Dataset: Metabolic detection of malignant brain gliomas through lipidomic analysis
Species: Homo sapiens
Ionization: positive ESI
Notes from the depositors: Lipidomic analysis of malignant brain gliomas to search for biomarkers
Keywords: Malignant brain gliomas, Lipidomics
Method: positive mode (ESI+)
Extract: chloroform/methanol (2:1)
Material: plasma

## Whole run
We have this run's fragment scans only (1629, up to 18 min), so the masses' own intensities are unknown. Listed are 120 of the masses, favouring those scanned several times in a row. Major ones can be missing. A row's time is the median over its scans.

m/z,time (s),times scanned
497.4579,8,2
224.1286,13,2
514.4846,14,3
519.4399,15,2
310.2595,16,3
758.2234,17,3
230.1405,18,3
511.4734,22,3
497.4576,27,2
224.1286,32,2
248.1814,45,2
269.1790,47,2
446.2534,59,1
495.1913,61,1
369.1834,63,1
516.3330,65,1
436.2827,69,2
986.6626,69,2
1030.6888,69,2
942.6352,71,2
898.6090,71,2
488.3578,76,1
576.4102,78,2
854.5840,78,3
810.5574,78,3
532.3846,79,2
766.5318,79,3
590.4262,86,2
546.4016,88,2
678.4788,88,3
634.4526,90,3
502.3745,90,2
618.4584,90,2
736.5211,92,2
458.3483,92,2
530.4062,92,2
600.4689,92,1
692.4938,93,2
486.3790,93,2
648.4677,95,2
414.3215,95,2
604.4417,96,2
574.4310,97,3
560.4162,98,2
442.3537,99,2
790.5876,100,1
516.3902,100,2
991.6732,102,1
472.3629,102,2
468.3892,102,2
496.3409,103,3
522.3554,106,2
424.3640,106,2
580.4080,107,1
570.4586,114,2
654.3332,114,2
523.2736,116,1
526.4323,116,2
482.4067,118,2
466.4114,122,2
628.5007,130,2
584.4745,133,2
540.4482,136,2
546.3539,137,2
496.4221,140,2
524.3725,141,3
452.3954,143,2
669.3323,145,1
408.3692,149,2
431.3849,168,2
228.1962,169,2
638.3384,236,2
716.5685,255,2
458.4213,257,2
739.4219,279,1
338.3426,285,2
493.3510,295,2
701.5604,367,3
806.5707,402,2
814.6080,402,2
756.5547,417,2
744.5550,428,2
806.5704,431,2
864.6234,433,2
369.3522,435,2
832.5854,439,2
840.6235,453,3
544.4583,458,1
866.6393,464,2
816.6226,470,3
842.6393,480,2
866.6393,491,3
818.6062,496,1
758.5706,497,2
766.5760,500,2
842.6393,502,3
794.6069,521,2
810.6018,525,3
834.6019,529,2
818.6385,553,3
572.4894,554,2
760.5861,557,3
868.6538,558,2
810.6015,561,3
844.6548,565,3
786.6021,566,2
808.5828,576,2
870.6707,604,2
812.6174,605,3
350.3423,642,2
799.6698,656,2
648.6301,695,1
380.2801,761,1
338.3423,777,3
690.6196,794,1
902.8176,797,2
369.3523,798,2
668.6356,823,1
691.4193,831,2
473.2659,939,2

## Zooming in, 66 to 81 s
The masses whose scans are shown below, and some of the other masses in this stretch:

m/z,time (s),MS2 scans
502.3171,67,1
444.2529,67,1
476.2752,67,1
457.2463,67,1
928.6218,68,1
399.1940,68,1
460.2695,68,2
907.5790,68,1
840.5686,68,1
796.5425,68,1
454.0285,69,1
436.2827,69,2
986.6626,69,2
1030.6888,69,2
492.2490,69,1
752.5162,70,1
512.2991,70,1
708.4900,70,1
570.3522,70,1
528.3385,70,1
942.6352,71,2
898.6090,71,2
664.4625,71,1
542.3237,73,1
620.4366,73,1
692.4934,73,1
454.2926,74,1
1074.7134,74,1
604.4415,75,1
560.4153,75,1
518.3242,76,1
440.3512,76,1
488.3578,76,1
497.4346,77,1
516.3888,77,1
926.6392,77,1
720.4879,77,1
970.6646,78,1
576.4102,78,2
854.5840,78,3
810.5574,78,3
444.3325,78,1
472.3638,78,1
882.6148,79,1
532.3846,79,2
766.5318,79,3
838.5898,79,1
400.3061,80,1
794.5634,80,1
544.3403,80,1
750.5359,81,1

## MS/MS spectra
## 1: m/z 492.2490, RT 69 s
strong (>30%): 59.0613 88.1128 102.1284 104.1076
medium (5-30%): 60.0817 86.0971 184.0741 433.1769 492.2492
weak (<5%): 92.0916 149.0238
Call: Probably LPC 13:0, C21H44NO7P, as [M+K]+.
Peak assignments:
- 492.2492: precursor
- 433.1769: C18H35KO7P+ (loss of C3H9N)
- 104.1076: C5H14NO+
- 102.1284: C6H16N+
- 88.1128: C5H14N+
- 86.0971: C5H12N+
- 60.0817: C3H10N+

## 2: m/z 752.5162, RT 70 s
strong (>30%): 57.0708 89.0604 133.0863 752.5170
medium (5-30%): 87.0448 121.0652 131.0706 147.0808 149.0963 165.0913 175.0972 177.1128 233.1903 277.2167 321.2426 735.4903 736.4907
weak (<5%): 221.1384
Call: [M+NH4]+ of C38H70O13, probably CC(C)(C)CC(C)(C)c1ccc(OCCOCCOCCOCCOCCOCCOCCOCCOCCOCCOCCOCCO)cc1. Likely class: Benzene and substituted derivatives.
Structure candidates for C38H70O13 [M+NH4]+, most likely first:
- 74% CC(C)(C)CC(C)(C)c1ccc(OCCOCCOCCOCCOCCOCCOCCOCCOCCOCCOCCOCCO)cc1
- 4% CCCCCCCCc1ccc(OCCOCCOCCOCCOCCOCCOCCOCCOCCOCCOCCOCCO)cc1
- 22% none of these
Peak assignments:
- 752.5170: precursor
- 735.4903: C38H71O13+ (loss of NH3)
- 277.2167: C18H29O2+
- 233.1903: C16H25O+
- 177.1128: C8H17O4+
- 175.0972: C8H15O4+
- 165.0913: C10H13O2+
- 149.0963: C10H13O+
- 147.0808: C10H11O+
- 133.0863: C6H13O3+
- 131.0706: C6H11O3+
- 121.0652: C8H9O+
- 89.0604: C4H9O2+
- 87.0448: C4H7O2+
- 57.0708: C4H9+

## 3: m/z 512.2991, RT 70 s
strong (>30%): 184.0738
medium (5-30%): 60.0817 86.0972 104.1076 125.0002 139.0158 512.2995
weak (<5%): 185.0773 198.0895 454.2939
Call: Tentatively the lipid PC 15:0;O (C23H46NO9P, [M+H]+).
Peak assignments:
- 512.2995: precursor
- 198.0895: C6H17NO4P+
- 184.0738: C5H15NO4P+
- 139.0158: C3H8O4P+
- 125.0002: C2H6O4P+
- 104.1076: C5H14NO+
- 86.0972: C5H12N+
- 60.0817: C3H10N+

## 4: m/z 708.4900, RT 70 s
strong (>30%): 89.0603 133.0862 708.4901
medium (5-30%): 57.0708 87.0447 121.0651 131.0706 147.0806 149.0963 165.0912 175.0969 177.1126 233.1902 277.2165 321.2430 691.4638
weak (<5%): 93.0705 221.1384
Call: [M+NH4]+ of C36H66O12; best candidate, uncertain: Octoxynol-11, CC(C)(C)CC(C)(C)c1ccc(OCCOCCOCCOCCOCCOCCOCCOCCOCCOCCOCCO)cc1.
Structure candidates for C36H66O12 [M+NH4]+, most likely first:
- 64% Octoxynol-11, CC(C)(C)CC(C)(C)c1ccc(OCCOCCOCCOCCOCCOCCOCCOCCOCCOCCOCCO)cc1
- 3% CCCCCCCCc1ccc(OCCOCCOCCOCCOCCOCCOCCOCCOCCOCCOCCO)cc1
- 33% none of these
Peak assignments:
- 708.4901: precursor
- 691.4638: C36H67O12+ (loss of NH3)
- 321.2430: C20H33O3+
- 233.1902: C16H25O+
- 177.1126: C8H17O4+
- 175.0969: C8H15O4+
- 165.0912: C10H13O2+
- 149.0963: C10H13O+
- 147.0806: C10H11O+
- 133.0862: C6H13O3+
- 131.0706: C6H11O3+
- 121.0651: C8H9O+
- 89.0603: C4H9O2+
- 87.0447: C4H7O2+
- 57.0708: C4H9+

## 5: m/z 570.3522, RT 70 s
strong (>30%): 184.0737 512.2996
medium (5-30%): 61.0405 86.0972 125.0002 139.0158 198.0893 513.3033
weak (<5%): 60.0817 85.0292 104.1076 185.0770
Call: Fragments with one fitting formula: 86.0972 C5H12N+. Tentative formulas, best first: C30H49N3NaO6+, score 0.09.

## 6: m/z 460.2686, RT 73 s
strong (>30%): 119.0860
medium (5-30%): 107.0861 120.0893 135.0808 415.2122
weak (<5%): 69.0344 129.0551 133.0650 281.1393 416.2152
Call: Losses from the precursor: C2H7N to 415.2122. Fragments with one fitting formula: 135.0808 C9H11O+, 119.0860 C9H11+, 107.0861 C8H11+. Tentative formulas, best first: C26H38NO6+, score 0.28.

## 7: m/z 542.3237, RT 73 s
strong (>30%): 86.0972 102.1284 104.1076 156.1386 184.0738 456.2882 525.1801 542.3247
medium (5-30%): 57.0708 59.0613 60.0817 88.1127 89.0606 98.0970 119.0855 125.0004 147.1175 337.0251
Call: Best ion formula, uncertain: C26H50NNaO7P+. This scan alone may not settle the call.
Peak assignments:
- 542.3247: precursor
- 156.1386: C9H18NO+
- 147.1175: C11H15+
- 119.0855: C9H11+
- 104.1076: C5H14NO+
- 102.1284: C6H16N+
- 98.0970: C6H12N+
- 88.1127: C5H14N+
- 86.0972: C5H12N+
- 60.0817: C3H10N+
- 57.0708: C4H9+

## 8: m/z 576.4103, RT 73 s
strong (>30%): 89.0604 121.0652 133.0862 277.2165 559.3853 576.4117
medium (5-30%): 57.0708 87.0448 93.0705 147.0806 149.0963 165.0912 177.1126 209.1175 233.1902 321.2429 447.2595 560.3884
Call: [M+NH4]+ of C30H54O9; best candidate, uncertain: Anapoe-X-114, CC(C)(C)CC(C)(C)c1ccc(OCCOCCOCCOCCOCCOCCOCCOCCO)cc1.
Structure candidates for C30H54O9 [M+NH4]+, most likely first:
- 54% Anapoe-X-114, CC(C)(C)CC(C)(C)c1ccc(OCCOCCOCCOCCOCCOCCOCCOCCO)cc1
- 11% CCCCCCCCc1ccc(OCCOCCOCCOCCOCCOCCOCCOCCO)cc1
- 35% none of these
Peak assignments:
- 576.4117: precursor
- 559.3853: C30H55O9+ (loss of NH3)
- 447.2595: C22H39O9+
- 233.1902: C16H25O+
- 209.1175: C12H17O3+
- 177.1126: C8H17O4+
- 165.0912: C10H13O2+
- 149.0963: C10H13O+
- 147.0806: C10H11O+
- 133.0862: C6H13O3+
- 121.0652: C8H9O+
- 93.0705: C7H9+
- 89.0604: C4H9O2+
- 87.0448: C4H7O2+
- 57.0708: C4H9+

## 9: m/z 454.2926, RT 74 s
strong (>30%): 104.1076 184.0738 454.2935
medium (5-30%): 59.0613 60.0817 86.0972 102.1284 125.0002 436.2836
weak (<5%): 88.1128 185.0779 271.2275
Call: Elutes with scan 1, and the two masses fit one molecule, C21H44NO7P, as [M+K]+ there and [M+H]+ here. Level 3: LPC 13:0 | C21H44NO7P | [M+H]+.
Peak assignments:
- 454.2935: precursor
- 436.2836: C21H43NO6P+ (loss of H2O)
- 184.0738: C5H15NO4P+
- 125.0002: C2H6O4P+
- 104.1076: C5H14NO+
- 102.1284: C6H16N+
- 88.1128: C5H14N+
- 86.0972: C5H12N+
- 60.0817: C3H10N+

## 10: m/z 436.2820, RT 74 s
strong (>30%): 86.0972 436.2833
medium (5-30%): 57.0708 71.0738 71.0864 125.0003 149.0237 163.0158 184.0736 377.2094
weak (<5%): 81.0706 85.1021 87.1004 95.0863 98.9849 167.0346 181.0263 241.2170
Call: Best ion formula, uncertain: C21H43NO6P+. This spectrum alone may not be enough to confirm it.
Peak assignments:
- 436.2833: precursor
- 377.2094: C18H34O6P+ (loss of C3H9N)
- 184.0736: C5H15NO4P+
- 181.0263: C5H10O5P+
- 163.0158: C5H8O4P+
- 149.0237: C8H5O3+
- 125.0003: C2H6O4P+
- 98.9849: H4O4P+
- 95.0863: C7H11+
- 86.0972: C5H12N+
- 71.0864: C5H11+
- 57.0708: C4H9+

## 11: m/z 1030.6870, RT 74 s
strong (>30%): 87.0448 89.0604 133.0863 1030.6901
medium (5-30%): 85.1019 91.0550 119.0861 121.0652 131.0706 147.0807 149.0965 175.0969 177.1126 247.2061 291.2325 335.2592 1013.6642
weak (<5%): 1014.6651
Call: [M+NH4]+ of C51H96O19, probably CCCCCCCCCc1ccc(OCCOCCOCCOCCOCCOCCOCCOCCOCCOCCOCCOCCOCCOCCOCCOCCOCCOCCO)cc1.
Structure candidates for C51H96O19 [M+NH4]+, most likely first:
- 74% CCCCCCCCCc1ccc(OCCOCCOCCOCCOCCOCCOCCOCCOCCOCCOCCOCCOCCOCCOCCOCCOCCOCCO)cc1
- 26% none of these
Peak assignments:
- 1030.6901: precursor
- 1013.6642: C51H97O19+ (loss of NH3)
- 335.2592: C21H35O3+
- 291.2325: C19H31O2+
- 247.2061: C17H27O+
- 177.1126: C8H17O4+
- 175.0969: C8H15O4+
- 149.0965: C10H13O+
- 147.0807: C10H11O+
- 133.0863: C6H13O3+
- 131.0706: C6H11O3+
- 121.0652: C8H9O+
- 119.0861: C9H11+
- 91.0550: C7H7+ benzyl/tropylium
- 89.0604: C4H9O2+
- 87.0448: C4H7O2+
- 85.1019: C6H13+

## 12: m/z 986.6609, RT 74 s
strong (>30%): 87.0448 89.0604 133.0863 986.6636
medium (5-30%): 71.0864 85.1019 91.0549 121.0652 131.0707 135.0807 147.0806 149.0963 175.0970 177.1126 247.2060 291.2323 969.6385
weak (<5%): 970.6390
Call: Tentatively CCCCCCCCCc1ccc(OCCOCCOCCOCCOCCOCCOCCOCCOCCOCCOCCOCCOCCOCCOCCOCCOCCO)cc1 or a related isomer (C49H92O18, [M+NH4]+).
Structure candidates for C49H92O18 [M+NH4]+, most likely first:
- 37% CCCCCCCCCc1ccc(OCCOCCOCCOCCOCCOCCOCCOCCOCCOCCOCCOCCOCCOCCOCCOCCOCCO)cc1
- 8% CCCCCCC(C)(C)c1ccc(OCCOCCOCCOCCOCCOCCOCCOCCOCCOCCOCCOCCOCCOCCOCCOCCOCCO)cc1
- 7% CCCCCC(C)(CC)c1ccc(OCCOCCOCCOCCOCCOCCOCCOCCOCCOCCOCCOCCOCCOCCOCCOCCOCCO)cc1
- 48% none of these
Peak assignments:
- 986.6636: precursor
- 969.6385: C49H93O18+ (loss of NH3)
- 291.2323: C19H31O2+
- 247.2060: C17H27O+
- 177.1126: C8H17O4+
- 175.0970: C8H15O4+
- 149.0963: C10H13O+
- 147.0806: C10H11O+
- 135.0807: C9H11O+
- 133.0863: C6H13O3+
- 131.0707: C6H11O3+
- 121.0652: C8H9O+
- 91.0549: C7H7+
- 89.0604: C4H9O2+
- 87.0448: C4H7O2+
- 85.1019: C6H13+
- 71.0864: C5H11+

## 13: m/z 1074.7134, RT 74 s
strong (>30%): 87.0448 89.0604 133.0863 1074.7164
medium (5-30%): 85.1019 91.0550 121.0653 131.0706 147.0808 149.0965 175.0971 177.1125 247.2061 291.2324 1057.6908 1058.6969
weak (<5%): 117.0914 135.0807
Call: Losses from the precursor: NH3 to 1057.6908. Fragments with one fitting formula: 149.0965 C10H13O+, 135.0807 C9H11O+, 133.0863 C6H13O3+, 131.0706 C6H11O3+, 121.0653 C8H9O+, 117.0914 C6H13O2+, 91.0550 C7H7+, 89.0604 C4H9O2+, 87.0448 C4H7O2+, 85.1019 C6H13+.

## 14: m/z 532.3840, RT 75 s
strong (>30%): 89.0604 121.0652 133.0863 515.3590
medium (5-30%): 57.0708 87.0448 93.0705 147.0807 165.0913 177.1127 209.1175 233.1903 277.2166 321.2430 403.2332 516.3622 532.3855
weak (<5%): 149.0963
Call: [M+NH4]+ of C28H50O8, probably CC(C)(C)CC(C)(C)c1ccc(OCCOCCOCCOCCOCCOCCOCCO)cc1.
Structure candidates for C28H50O8 [M+NH4]+, most likely first:
- 75% CC(C)(C)CC(C)(C)c1ccc(OCCOCCOCCOCCOCCOCCOCCO)cc1
- 25% none of these
Peak assignments:
- 532.3855: precursor
- 515.3590: C28H51O8+ (loss of NH3)
- 403.2332: C20H35O8+
- 277.2166: C18H29O2+
- 233.1903: C16H25O+
- 209.1175: C12H17O3+
- 165.0913: C10H13O2+
- 149.0963: C10H13O+
- 147.0807: C10H11O+
- 121.0652: C8H9O+
- 93.0705: C7H9+
- 87.0448: C4H7O2+
- 57.0708: C4H9+

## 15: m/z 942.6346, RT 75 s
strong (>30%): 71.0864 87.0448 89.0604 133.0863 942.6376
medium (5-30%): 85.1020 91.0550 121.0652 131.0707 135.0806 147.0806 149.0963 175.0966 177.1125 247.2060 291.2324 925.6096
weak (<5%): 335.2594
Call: Tentatively CCCCCCCCCc1ccc(OCCOCCOCCOCCOCCOCCOCCOCCOCCOCCOCCOCCOCCOCCOCCOCCO)cc1 or a related isomer (C47H88O17, [M+NH4]+).
Structure candidates for C47H88O17 [M+NH4]+, most likely first:
- 37% CCCCCCCCCc1ccc(OCCOCCOCCOCCOCCOCCOCCOCCOCCOCCOCCOCCOCCOCCOCCOCCO)cc1
- 7% CCCCCCC(C)(C)c1ccc(OCCOCCOCCOCCOCCOCCOCCOCCOCCOCCOCCOCCOCCOCCOCCOCCO)cc1
- 6% CCCCCC(C)(CC)c1ccc(OCCOCCOCCOCCOCCOCCOCCOCCOCCOCCOCCOCCOCCOCCOCCOCCO)cc1
- 6% CCCC(C)(CC(C)C)c1ccc(OCCOCCOCCOCCOCCOCCOCCOCCOCCOCCOCCOCCOCCOCCOCCOCCO)cc1
- 44% none of these
Peak assignments:
- 942.6376: precursor
- 335.2594: C21H35O3+
- 291.2324: C19H31O2+
- 247.2060: C17H27O+
- 177.1125: C8H17O4+
- 175.0966: C8H15O4+
- 149.0963: C10H13O+
- 147.0806: C10H11O+
- 135.0806: C9H11O+
- 133.0863: C6H13O3+
- 131.0707: C6H11O3+
- 121.0652: C8H9O+
- 91.0550: C7H7+
- 89.0604: C4H9O2+
- 87.0448: C4H7O2+
- 85.1020: C6H13+
- 71.0864: C5H11+

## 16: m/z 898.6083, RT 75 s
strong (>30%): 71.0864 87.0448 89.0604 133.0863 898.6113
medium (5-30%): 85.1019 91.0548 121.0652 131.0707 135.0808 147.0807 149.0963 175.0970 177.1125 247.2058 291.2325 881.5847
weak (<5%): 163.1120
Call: Tentatively CCCCCCCCCc1ccc(OCCOCCOCCOCCOCCOCCOCCOCCOCCOCCOCCOCCOCCOCCOCCO)cc1 or a related isomer (C45H84O16, [M+NH4]+).
Structure candidates for C45H84O16 [M+NH4]+, most likely first:
- 39% CCCCCCCCCc1ccc(OCCOCCOCCOCCOCCOCCOCCOCCOCCOCCOCCOCCOCCOCCOCCO)cc1
- 4% CCC(C)CCC(CC)c1ccc(OCCOCCOCCOCCOCCOCCOCCOCCOCCOCCOCCOCCOCCOCCOCCO)cc1
- 57% none of these
Peak assignments:
- 898.6113: precursor
- 881.5847: C45H85O16+ (loss of NH3)
- 291.2325: C19H31O2+
- 177.1125: C8H17O4+
- 175.0970: C8H15O4+
- 163.1120: C11H15O+
- 149.0963: C10H13O+
- 147.0807: C10H11O+
- 135.0808: C9H11O+
- 133.0863: C6H13O3+
- 131.0707: C6H11O3+
- 121.0652: C8H9O+
- 91.0548: C7H7+
- 89.0604: C4H9O2+
- 87.0448: C4H7O2+
- 85.1019: C6H13+
- 71.0864: C5H11+

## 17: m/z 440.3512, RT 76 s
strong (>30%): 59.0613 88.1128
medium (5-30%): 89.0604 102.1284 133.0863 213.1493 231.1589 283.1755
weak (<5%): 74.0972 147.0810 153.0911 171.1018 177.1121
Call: Fragments with one fitting formula: 133.0863 C6H13O3+, 102.1284 C6H16N+, 89.0604 C4H9O2+, 88.1128 C5H14N+.

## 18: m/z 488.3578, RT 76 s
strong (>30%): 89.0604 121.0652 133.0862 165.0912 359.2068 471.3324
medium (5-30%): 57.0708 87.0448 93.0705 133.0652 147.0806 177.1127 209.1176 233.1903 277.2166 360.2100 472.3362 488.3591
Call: [M+NH4]+ of C26H46O7, probably CC(C)(C)CC(C)(C)c1ccc(OCCOCCOCCOCCOCCOCCO)cc1.
Structure candidates for C26H46O7 [M+NH4]+, most likely first:
- 78% CC(C)(C)CC(C)(C)c1ccc(OCCOCCOCCOCCOCCOCCO)cc1
- 22% none of these
Peak assignments:
- 488.3591: precursor
- 471.3324: C26H47O7+ (loss of NH3)
- 233.1903: C16H25O+
- 209.1176: C12H17O3+
- 165.0912: C10H13O2+
- 147.0806: C10H11O+
- 133.0652: C9H9O+
- 121.0652: C8H9O+
- 93.0705: C7H9+
- 87.0448: C4H7O2+
- 57.0708: C4H9+

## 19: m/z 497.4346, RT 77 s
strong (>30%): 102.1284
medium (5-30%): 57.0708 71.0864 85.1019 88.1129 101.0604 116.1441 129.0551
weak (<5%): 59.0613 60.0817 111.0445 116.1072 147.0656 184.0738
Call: Fragments with one fitting formula: 129.0551 C6H9O3+, 116.1441 C7H18N+, 102.1284 C6H16N+, 101.0604 C5H9O2+, 88.1129 C5H14N+, 85.1019 C6H13+, 71.0864 C5H11+.

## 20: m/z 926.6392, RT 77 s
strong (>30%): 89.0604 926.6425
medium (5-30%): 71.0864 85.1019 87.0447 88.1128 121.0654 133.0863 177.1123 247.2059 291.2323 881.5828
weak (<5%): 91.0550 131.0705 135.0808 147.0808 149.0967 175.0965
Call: Losses from the precursor: C2H7N to 881.5828. Fragments with one fitting formula: 149.0967 C10H13O+, 135.0808 C9H11O+, 133.0863 C6H13O3+, 131.0705 C6H11O3+, 121.0654 C8H9O+, 91.0550 C7H7+, 89.0604 C4H9O2+, 88.1128 C5H14N+, 87.0447 C4H7O2+, 85.1019 C6H13+, 71.0864 C5H11+.

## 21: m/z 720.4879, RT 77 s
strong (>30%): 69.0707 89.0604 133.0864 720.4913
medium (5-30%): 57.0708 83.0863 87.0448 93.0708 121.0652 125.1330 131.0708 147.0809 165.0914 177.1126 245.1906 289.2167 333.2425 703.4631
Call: Losses from the precursor: NH3 to 703.4631. Fragments with one fitting formula: 133.0864 C6H13O3+, 131.0708 C6H11O3+, 125.1330 C9H17+, 121.0652 C8H9O+, 93.0708 C7H9+, 89.0604 C4H9O2+, 87.0448 C4H7O2+, 83.0863 C6H11+, 69.0707 C5H9+. Tentative formulas, best first: C35H71NNaO12+, score 0.22.

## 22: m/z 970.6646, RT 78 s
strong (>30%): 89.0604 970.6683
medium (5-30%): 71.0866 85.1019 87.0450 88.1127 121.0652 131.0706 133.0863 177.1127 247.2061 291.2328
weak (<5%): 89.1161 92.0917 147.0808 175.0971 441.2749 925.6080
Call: Fragments with one fitting formula: 133.0863 C6H13O3+, 131.0706 C6H11O3+, 121.0652 C8H9O+, 89.0604 C4H9O2+, 88.1127 C5H14N+, 87.0450 C4H7O2+, 85.1019 C6H13+.

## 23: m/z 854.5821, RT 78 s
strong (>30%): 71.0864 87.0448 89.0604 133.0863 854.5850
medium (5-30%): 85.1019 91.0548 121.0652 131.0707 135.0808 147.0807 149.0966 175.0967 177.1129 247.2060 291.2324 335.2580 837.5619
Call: Tentatively CCCCCCCCCc1ccc(OCCOCCOCCOCCOCCOCCOCCOCCOCCOCCOCCOCCOCCOCCO)cc1 or a related isomer (C43H80O15, [M+NH4]+).
Structure candidates for C43H80O15 [M+NH4]+, most likely first:
- 33% CCCCCCCCCc1ccc(OCCOCCOCCOCCOCCOCCOCCOCCOCCOCCOCCOCCOCCOCCO)cc1
- 6% CCC(C)CCC(CC)c1ccc(OCCOCCOCCOCCOCCOCCOCCOCCOCCOCCOCCOCCOCCOCCO)cc1
- 4% CCCCCCC(C)(C)c1ccc(OCCOCCOCCOCCOCCOCCOCCOCCOCCOCCOCCOCCOCCOCCO)cc1
- 57% none of these
Peak assignments:
- 854.5850: precursor
- 837.5619: C43H81O15+ (loss of NH3)
- 291.2324: C19H31O2+
- 247.2060: C17H27O+
- 177.1129: C8H17O4+
- 175.0967: C8H15O4+
- 149.0966: C10H13O+
- 147.0807: C10H11O+
- 135.0808: C9H11O+
- 133.0863: C6H13O3+
- 131.0707: C6H11O3+
- 121.0652: C8H9O+
- 91.0548: C7H7+
- 89.0604: C4H9O2+
- 87.0448: C4H7O2+
- 85.1019: C6H13+
- 71.0864: C5H11+

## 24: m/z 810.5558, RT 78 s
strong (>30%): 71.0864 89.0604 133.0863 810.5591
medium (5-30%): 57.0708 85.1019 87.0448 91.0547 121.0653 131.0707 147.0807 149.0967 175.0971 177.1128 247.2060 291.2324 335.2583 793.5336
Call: Tentatively CCCCCCCCCc1ccc(OCCOCCOCCOCCOCCOCCOCCOCCOCCOCCOCCOCCOCCO)cc1 or a related isomer (C41H76O14, [M+NH4]+).
Structure candidates for C41H76O14 [M+NH4]+, most likely first:
- 23% CCCCCCCCCc1ccc(OCCOCCOCCOCCOCCOCCOCCOCCOCCOCCOCCOCCOCCO)cc1
- 5% CCCCCCC(C)(C)c1ccc(OCCOCCOCCOCCOCCOCCOCCOCCOCCOCCOCCOCCOCCO)cc1
- 5% CCC(C)CCC(CC)c1ccc(OCCOCCOCCOCCOCCOCCOCCOCCOCCOCCOCCOCCOCCO)cc1
- 3% CCCCCC(C)(CC)c1ccc(OCCOCCOCCOCCOCCOCCOCCOCCOCCOCCOCCOCCOCCO)cc1
- 64% none of these
Peak assignments:
- 810.5591: precursor
- 793.5336: C41H77O14+ (loss of NH3)
- 291.2324: C19H31O2+
- 247.2060: C17H27O+
- 177.1128: C8H17O4+
- 175.0971: C8H15O4+
- 149.0967: C10H13O+
- 147.0807: C10H11O+
- 133.0863: C6H13O3+
- 131.0707: C6H11O3+
- 121.0653: C8H9O+
- 91.0547: C7H7+
- 89.0604: C4H9O2+
- 87.0448: C4H7O2+
- 85.1019: C6H13+
- 71.0864: C5H11+
- 57.0708: C4H9+

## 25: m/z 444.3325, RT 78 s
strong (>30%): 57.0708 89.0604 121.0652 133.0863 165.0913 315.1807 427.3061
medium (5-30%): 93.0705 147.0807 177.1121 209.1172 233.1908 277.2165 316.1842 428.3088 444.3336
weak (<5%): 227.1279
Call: [M+NH4]+ of C24H42O6, probably CC(C)(C)CC(C)(C)c1ccc(OCCOCCOCCOCCOCCO)cc1.
Structure candidates for C24H42O6 [M+NH4]+, most likely first:
- 77% CC(C)(C)CC(C)(C)c1ccc(OCCOCCOCCOCCOCCO)cc1
- 23% none of these
Peak assignments:
- 444.3336: precursor
- 427.3061: C24H43O6+ (loss of NH3)
- 315.1807: C16H27O6+
- 233.1908: C16H25O+
- 165.0913: C10H13O2+
- 147.0807: C10H11O+
- 121.0652: C8H9O+
- 93.0705: C7H9+
- 57.0708: C4H9+

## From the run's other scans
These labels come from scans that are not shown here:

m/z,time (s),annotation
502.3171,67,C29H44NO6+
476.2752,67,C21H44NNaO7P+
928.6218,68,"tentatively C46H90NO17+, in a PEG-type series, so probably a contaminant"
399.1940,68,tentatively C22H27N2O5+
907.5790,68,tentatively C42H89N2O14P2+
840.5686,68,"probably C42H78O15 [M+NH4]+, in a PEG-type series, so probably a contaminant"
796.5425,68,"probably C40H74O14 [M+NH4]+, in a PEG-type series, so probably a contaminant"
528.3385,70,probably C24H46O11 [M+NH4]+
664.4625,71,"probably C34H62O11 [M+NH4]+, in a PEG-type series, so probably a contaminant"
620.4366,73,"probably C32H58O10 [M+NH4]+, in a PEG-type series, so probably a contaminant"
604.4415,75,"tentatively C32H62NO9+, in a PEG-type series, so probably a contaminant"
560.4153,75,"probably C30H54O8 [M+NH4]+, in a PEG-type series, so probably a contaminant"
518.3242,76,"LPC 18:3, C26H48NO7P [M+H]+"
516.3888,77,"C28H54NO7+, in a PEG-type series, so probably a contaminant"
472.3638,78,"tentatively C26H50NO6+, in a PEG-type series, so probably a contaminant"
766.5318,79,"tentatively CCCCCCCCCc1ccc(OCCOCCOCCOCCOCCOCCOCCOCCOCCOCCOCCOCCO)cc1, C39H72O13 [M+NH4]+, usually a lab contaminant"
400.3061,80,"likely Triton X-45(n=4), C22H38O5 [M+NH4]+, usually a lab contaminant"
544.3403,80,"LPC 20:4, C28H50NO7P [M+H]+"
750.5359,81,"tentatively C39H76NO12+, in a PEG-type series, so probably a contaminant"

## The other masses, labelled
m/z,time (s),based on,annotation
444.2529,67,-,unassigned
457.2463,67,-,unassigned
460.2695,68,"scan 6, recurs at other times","unassigned (perhaps background, or a peak's tail)"
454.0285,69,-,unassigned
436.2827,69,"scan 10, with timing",probably [M+H-H2O]+ of the molecule that gives 454.2926 (LPC 13:0)
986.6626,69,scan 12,"tentatively CCCCCCCCCc1ccc(OCCOCCOCCOCCOCCOCCOCCOCCOCCOCCOCCOCCOCCOCCOCCOCCOCCO)cc1 or an isomer, C49H92O18 [M+NH4]+, usually a lab contaminant"
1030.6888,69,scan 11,"likely CCCCCCCCCc1ccc(OCCOCCOCCOCCOCCOCCOCCOCCOCCOCCOCCOCCOCCOCCOCCOCCOCCOCCO)cc1, C51H96O19 [M+NH4]+, usually a lab contaminant"
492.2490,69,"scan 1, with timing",probably [M+K]+ of the molecule that gives 454.2926 (LPC 13:0)
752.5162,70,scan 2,"likely CC(C)(C)CC(C)(C)c1ccc(OCCOCCOCCOCCOCCOCCOCCOCCOCCOCCOCCOCCO)cc1, C38H70O13 [M+NH4]+, usually a lab contaminant"
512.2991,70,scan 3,"tentatively PC 15:0;O, C23H46NO9P [M+H]+"
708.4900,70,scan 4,"tentatively Octoxynol-11, C36H66O12 [M+NH4]+, usually a lab contaminant"
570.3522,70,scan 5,unassigned
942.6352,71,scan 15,"tentatively CCCCCCCCCc1ccc(OCCOCCOCCOCCOCCOCCOCCOCCOCCOCCOCCOCCOCCOCCOCCOCCO)cc1 or an isomer, C47H88O17 [M+NH4]+, usually a lab contaminant"
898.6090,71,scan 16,"tentatively CCCCCCCCCc1ccc(OCCOCCOCCOCCOCCOCCOCCOCCOCCOCCOCCOCCOCCOCCOCCO)cc1 or an isomer, C45H84O16 [M+NH4]+, usually a lab contaminant"
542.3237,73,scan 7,tentatively C26H50NNaO7P+
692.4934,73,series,"likely an ethoxylated polymer, one of a series with steps of C2H4O"
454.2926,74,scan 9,"LPC 13:0, C21H44NO7P [M+H]+"
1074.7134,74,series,"likely an ethoxylated polymer, one of a series with steps of C2H4O"
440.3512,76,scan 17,unassigned
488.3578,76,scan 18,"likely CC(C)(C)CC(C)(C)c1ccc(OCCOCCOCCOCCOCCOCCO)cc1, C26H46O7 [M+NH4]+, usually a lab contaminant"
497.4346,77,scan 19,unassigned
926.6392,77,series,"likely an ethoxylated polymer, one of a series with steps of C2H4O"
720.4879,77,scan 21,unassigned
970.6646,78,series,"likely an ethoxylated polymer, one of a series with steps of C2H4O"
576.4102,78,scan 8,"tentatively Anapoe-X-114, C30H54O9 [M+NH4]+, usually a lab contaminant"
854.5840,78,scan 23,"tentatively CCCCCCCCCc1ccc(OCCOCCOCCOCCOCCOCCOCCOCCOCCOCCOCCOCCOCCOCCO)cc1 or an isomer, C43H80O15 [M+NH4]+, usually a lab contaminant"
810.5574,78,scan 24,"tentatively CCCCCCCCCc1ccc(OCCOCCOCCOCCOCCOCCOCCOCCOCCOCCOCCOCCOCCO)cc1 or an isomer, C41H76O14 [M+NH4]+, usually a lab contaminant"
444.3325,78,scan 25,"likely CC(C)(C)CC(C)(C)c1ccc(OCCOCCOCCOCCOCCO)cc1, C24H42O6 [M+NH4]+, usually a lab contaminant"
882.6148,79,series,"likely an ethoxylated polymer, one of a series with steps of C2H4O"
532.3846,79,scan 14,"likely CC(C)(C)CC(C)(C)c1ccc(OCCOCCOCCOCCOCCOCCOCCO)cc1, C28H50O8 [M+NH4]+, usually a lab contaminant"
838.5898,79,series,"likely an ethoxylated polymer, one of a series with steps of C2H4O"
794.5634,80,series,"likely an ethoxylated polymer, one of a series with steps of C2H4O"

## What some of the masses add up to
- At 74 s, 3 masses probably come from one molecule, LPC 13:0 (C21H44NO7P): 454.2926 [M+H]+, 492.2490 [M+K]+ and 436.2827 [M+H-H2O]+.